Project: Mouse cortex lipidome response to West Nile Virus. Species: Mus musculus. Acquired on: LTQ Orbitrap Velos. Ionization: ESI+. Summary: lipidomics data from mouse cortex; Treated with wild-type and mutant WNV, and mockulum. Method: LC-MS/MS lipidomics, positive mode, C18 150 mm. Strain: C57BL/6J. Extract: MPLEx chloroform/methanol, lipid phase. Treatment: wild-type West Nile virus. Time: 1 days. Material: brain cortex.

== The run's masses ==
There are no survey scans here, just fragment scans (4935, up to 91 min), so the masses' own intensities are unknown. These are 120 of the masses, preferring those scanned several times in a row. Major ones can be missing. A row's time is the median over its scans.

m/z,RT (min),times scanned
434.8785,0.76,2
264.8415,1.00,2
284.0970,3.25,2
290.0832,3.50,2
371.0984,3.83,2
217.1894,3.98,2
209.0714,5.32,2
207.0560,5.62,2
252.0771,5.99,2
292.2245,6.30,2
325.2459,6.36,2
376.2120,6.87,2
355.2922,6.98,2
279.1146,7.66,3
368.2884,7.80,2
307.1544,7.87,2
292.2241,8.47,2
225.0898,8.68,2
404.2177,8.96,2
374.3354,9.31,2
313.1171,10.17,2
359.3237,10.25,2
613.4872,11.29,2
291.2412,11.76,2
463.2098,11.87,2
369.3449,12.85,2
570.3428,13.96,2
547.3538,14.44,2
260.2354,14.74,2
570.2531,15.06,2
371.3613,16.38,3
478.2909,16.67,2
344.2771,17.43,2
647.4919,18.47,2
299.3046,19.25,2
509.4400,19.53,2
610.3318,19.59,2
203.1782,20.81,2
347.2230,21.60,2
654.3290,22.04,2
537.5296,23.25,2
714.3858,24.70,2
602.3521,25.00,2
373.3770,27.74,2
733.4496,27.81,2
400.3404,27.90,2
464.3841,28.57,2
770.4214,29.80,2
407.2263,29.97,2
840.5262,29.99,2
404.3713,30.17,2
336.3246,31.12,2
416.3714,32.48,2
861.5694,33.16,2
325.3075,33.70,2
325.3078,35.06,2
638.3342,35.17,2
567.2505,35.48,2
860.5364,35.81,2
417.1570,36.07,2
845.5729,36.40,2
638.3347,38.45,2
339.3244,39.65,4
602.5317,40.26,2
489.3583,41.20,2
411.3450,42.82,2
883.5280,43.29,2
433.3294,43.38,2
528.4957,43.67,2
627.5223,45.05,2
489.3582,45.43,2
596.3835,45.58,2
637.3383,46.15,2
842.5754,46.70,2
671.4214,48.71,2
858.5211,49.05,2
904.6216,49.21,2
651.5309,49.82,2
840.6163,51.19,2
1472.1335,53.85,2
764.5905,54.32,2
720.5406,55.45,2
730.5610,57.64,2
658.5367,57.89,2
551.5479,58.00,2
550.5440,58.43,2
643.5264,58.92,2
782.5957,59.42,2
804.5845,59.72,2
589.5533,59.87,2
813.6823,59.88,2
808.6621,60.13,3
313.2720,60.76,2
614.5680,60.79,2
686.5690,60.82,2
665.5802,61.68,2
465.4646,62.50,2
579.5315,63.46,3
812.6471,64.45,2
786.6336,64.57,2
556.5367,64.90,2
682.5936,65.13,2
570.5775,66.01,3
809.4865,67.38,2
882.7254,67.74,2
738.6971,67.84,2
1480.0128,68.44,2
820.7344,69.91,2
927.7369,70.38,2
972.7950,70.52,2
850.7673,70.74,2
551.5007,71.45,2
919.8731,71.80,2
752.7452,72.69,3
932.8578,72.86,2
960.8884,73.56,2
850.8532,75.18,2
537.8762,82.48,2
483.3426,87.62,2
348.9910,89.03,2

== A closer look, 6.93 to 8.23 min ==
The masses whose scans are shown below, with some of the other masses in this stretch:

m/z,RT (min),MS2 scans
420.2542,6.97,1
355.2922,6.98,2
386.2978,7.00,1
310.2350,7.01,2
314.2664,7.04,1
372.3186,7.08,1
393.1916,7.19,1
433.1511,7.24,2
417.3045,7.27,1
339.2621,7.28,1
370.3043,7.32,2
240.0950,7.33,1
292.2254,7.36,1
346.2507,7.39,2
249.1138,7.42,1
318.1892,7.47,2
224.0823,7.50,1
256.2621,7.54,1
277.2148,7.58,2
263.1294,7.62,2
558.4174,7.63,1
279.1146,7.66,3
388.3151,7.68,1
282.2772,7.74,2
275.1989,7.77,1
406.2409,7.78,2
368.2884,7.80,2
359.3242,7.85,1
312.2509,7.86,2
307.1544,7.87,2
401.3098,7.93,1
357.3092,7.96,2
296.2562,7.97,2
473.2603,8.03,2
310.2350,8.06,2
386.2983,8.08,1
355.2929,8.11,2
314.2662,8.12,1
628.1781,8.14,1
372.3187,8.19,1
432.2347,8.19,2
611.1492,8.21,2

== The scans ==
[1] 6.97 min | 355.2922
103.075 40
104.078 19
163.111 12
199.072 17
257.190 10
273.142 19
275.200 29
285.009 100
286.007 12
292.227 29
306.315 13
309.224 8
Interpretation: Likely siloxane background ion.

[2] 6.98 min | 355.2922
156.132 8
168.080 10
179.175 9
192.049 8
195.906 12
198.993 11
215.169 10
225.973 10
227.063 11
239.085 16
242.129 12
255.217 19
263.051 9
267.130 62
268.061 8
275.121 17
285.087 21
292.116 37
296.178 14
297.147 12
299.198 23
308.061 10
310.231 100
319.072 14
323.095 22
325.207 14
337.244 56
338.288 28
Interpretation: Best ion formula, uncertain: C20H39N2O3+. A better scan would help confirm this.

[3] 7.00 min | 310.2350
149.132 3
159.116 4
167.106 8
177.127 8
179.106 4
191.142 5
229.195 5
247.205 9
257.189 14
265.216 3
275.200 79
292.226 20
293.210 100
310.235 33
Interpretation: Composition C18H32NO3+; not identified further.
Fragment ions: 167.106 = C10H15O2+ | 177.127 = C12H17O+ | 191.142 = C13H19O+ | 229.195 = C17H25+ | 247.205 = C17H27O+ loss of CH5NO2 | 257.189 = C18H25O+ loss of 2 H2O + NH3 | 275.200 = C18H27O2+ loss of H2O + NH3 | 292.226 = C18H30NO2+ loss of H2O | 293.210 = C18H29O3+ loss of NH3 | 310.235 = C18H32NO3+ precursor

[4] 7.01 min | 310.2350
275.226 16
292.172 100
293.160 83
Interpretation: Composition C18H32NO3+; not identified further. A better scan would help confirm this. Much of the strong signal is not assigned to this ion.

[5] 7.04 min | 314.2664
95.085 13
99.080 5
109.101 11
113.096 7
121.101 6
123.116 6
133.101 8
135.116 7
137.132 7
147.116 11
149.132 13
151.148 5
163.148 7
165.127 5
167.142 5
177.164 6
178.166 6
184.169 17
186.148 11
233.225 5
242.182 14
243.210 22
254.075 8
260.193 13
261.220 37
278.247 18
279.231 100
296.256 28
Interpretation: Composition C18H36NO3+; not identified further.
Fragment ions: 95.085 = C7H11+ | 99.080 = C6H11O+ | 109.101 = C8H13+ | 113.096 = C7H13O+ | 121.101 = C9H13+ | 123.116 = C9H15+ | 133.101 = C10H13+ | 135.116 = C10H15+ | 137.132 = C10H17+ | 147.116 = C11H15+ | 149.132 = C11H17+ | 151.148 = C11H19+ | 163.148 = C12H19+ | 165.127 = C11H17O+ | 167.142 = C11H19O+ | 184.169 = C11H22NO+ | 186.148 = C10H20NO2+ | 233.225 = C17H29+ | 243.210 = C18H27+ | 261.220 = C18H29O+ loss of 2 H2O + NH3 | 278.247 = C18H32NO+ loss of 2 H2O | 279.231 = C18H31O2+ loss of H2O + NH3 | 296.256 = C18H34NO2+ loss of H2O

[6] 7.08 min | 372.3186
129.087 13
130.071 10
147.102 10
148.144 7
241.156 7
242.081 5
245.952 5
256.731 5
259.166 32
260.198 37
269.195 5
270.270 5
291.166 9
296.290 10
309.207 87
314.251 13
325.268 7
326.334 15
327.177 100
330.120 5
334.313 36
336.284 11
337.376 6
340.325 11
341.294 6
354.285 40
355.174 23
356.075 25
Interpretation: By mass alone: 148.144 C6H18N3O+, 147.102 C7H15O3+.

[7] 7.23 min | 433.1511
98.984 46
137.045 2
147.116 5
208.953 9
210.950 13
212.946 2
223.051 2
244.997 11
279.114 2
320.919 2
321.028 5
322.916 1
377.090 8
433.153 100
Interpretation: Precursor loses C4H8 to 377.090. By mass alone: 147.116 C11H15+.

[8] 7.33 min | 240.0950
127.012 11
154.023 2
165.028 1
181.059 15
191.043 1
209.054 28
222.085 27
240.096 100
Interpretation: Precursor loses H2O to 222.085, CH5N to 209.054.

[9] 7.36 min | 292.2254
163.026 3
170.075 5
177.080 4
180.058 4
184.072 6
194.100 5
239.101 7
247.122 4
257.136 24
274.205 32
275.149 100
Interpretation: Best ion formula, uncertain: C18H30NO2+. A better scan would help confirm this. Much of the strong signal is not assigned to this ion.

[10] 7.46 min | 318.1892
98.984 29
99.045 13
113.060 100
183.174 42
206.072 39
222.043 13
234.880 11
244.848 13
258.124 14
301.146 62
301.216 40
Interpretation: Best ion formula, uncertain: C15H28NO6+. A better scan would help confirm this.

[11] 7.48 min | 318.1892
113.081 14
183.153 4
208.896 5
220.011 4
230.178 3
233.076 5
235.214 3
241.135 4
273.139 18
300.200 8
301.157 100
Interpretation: Best ion formula, uncertain: C15H28NO6+. A better scan would help confirm this. Much of the strong signal is not assigned to this ion.

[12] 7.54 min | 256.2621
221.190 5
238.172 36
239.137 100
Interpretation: Best ion formula, uncertain: C16H34NO+. Much of the strong signal is not assigned to this ion.

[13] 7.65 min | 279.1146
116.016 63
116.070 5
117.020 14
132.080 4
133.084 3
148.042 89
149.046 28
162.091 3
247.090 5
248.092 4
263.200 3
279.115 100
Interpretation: Tentative formulas, best first: C14H19N2O2S+, score 0.66. The first would be C14H18N2O2S as [M+H]+. Assuming C14H19N2O2S+: fragments: 247.090 C13H15N2OS+, 148.042 C5H10NO2S+, 132.080 C9H10N+, 116.070 C5H10NO2+, 116.016 C4H6NOS+.

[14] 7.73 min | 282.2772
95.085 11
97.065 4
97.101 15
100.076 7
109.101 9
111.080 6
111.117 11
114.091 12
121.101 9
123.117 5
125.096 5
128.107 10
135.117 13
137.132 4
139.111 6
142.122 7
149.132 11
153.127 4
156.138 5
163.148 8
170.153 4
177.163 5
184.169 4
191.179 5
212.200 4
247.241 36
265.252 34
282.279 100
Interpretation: Tentatively the lipid FA 18:1 amide (C18H35NO, [M+H]+).
Fragment ions: 95.085 = C7H11+ | 97.065 = C6H9O+ | 97.101 = C7H13+ | 100.076 = C5H10NO+ | 109.101 = C8H13+ | 111.080 = C7H11O+ | 111.117 = C8H15+ | 114.091 = C6H12NO+ | 121.101 = C9H13+ | 123.117 = C9H15+ | 125.096 = C8H13O+ | 128.107 = C7H14NO+ | 135.117 = C10H15+ | 137.132 = C10H17+ | 139.111 = C9H15O+ | 142.122 = C8H16NO+ | 149.132 = C11H17+ | 153.127 = C10H17O+ | 156.138 = C9H18NO+ | 170.153 = C10H20NO+ | 184.169 = C11H22NO+ loss of C7H14 | 212.200 = C13H26NO+ loss of C5H10 | 247.241 = C18H31+ loss of H2O + NH3 | 265.252 = C18H33O+ loss of NH3 | 282.279 = C18H36NO+ precursor

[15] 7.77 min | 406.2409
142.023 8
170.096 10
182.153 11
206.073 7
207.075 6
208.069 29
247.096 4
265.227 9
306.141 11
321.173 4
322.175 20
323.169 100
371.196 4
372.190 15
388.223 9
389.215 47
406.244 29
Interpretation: Precursor loses NH3 to 389.215. By mass alone: 170.096 C12H12N+.

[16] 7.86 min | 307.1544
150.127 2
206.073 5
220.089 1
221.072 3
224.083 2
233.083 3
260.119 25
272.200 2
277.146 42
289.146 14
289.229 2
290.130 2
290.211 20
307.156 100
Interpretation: Best ion formula, uncertain: C17H24ClN2O+.
Fragment ions: 206.073 = C12H13ClN+ | 221.072 = C13H14ClO+ loss of C4H10N2 | 224.083 = C12H15ClNO+ loss of C5H9N | 233.083 = C13H14ClN2+ loss of C4H10O | 260.119 = C16H19ClN+ loss of CH5NO | 277.146 = C16H22ClN2+ loss of CH2O | 289.146 = C17H22ClN2+ loss of H2O | 290.130 = C17H21ClNO+ loss of NH3 | 307.156 = C17H24ClN2O+ precursor

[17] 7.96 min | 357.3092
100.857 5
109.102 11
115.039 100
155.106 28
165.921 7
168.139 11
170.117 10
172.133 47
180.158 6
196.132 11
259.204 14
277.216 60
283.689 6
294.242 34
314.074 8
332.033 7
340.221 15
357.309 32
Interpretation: Tentative formulas, best first: C20H41N2O3+, score 0.63. The first would be C20H40N2O3 as [M+H]+. Assuming C20H41N2O3+: fragment formulas: 294.242 C18H32NO2+, 196.132 C11H18NO2+, 172.133 C9H18NO2+, 170.117 C9H16NO2+, 168.139 C10H18NO+, 155.106 C9H15O2+, 115.039 C5H7O3+.

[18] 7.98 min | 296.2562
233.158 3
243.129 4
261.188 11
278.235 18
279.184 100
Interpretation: Best ion formula, uncertain: C18H34NO2+. Another ion of the same compound would help confirm this. Much of the strong signal is not assigned to this ion.

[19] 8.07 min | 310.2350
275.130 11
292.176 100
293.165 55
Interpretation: Composition C18H32NO3+; not identified further. A better scan would help confirm this. Much of the strong signal is not assigned to this ion.

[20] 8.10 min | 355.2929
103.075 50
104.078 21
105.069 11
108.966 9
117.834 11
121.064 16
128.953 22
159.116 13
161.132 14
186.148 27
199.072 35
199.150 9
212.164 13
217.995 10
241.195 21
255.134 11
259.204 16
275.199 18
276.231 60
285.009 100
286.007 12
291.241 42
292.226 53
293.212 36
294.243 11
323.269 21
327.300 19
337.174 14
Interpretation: Likely siloxane background ion. A better scan would help confirm this.

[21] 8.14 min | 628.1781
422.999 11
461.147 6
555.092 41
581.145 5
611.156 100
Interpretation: Precursor loses NH3 to 611.156. Tentative formulas, best first: C34H30NO11+, score 0.73. The first would be C34H26O11 as [M+NH4]+. Assuming C34H30NO11+: fragments: 611.156 C34H27O11+, 581.145 C33H25O10+, 555.092 C30H19O11+.

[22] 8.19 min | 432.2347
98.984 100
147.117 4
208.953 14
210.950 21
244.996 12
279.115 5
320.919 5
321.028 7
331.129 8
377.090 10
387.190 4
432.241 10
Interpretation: Best ion formula, uncertain: C24H34NO6+. A better scan would help confirm this. Much of the strong signal is not assigned to this ion.

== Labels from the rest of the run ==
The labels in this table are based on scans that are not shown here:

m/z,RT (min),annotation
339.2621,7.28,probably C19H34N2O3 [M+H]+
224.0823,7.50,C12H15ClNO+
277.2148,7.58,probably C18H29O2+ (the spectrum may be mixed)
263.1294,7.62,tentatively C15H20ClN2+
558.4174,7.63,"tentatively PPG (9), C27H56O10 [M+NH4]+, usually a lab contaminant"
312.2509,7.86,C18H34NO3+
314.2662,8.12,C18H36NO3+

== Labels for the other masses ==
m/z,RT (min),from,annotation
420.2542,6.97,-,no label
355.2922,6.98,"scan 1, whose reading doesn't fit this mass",no label
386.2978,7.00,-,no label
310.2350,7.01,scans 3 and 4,C18H32NO3+
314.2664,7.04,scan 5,C18H36NO3+
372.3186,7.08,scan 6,no label
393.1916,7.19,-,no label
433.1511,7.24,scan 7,no label
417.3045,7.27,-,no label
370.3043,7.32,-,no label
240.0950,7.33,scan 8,no label
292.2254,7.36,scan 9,tentatively C18H30NO2+ (the spectrum may be mixed)
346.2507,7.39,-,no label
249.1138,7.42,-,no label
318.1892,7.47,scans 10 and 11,tentatively C15H28NO6+
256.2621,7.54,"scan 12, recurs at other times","tentatively C16H34NO+ (the spectrum may be mixed) (perhaps background, or a peak's tail)"
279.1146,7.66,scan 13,no label
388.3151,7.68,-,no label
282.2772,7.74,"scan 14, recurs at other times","tentatively FA 18:1 amide, C18H35NO [M+H]+, usually a lab contaminant (perhaps background, or a peak's tail)"
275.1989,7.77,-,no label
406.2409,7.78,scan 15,no label
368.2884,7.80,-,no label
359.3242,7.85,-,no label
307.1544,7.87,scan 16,tentatively C17H24ClN2O+
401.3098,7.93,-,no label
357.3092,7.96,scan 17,no label
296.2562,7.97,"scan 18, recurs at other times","tentatively C18H34NO2+ (the spectrum may be mixed) (perhaps background, or a peak's tail)"
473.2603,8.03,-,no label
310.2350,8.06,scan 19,probably C18H32NO3+ (the spectrum may be mixed)
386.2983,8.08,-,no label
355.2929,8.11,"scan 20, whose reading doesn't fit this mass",no label
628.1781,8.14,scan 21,no label
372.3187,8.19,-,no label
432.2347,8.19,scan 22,tentatively C24H34NO6+ (the spectrum may be mixed)
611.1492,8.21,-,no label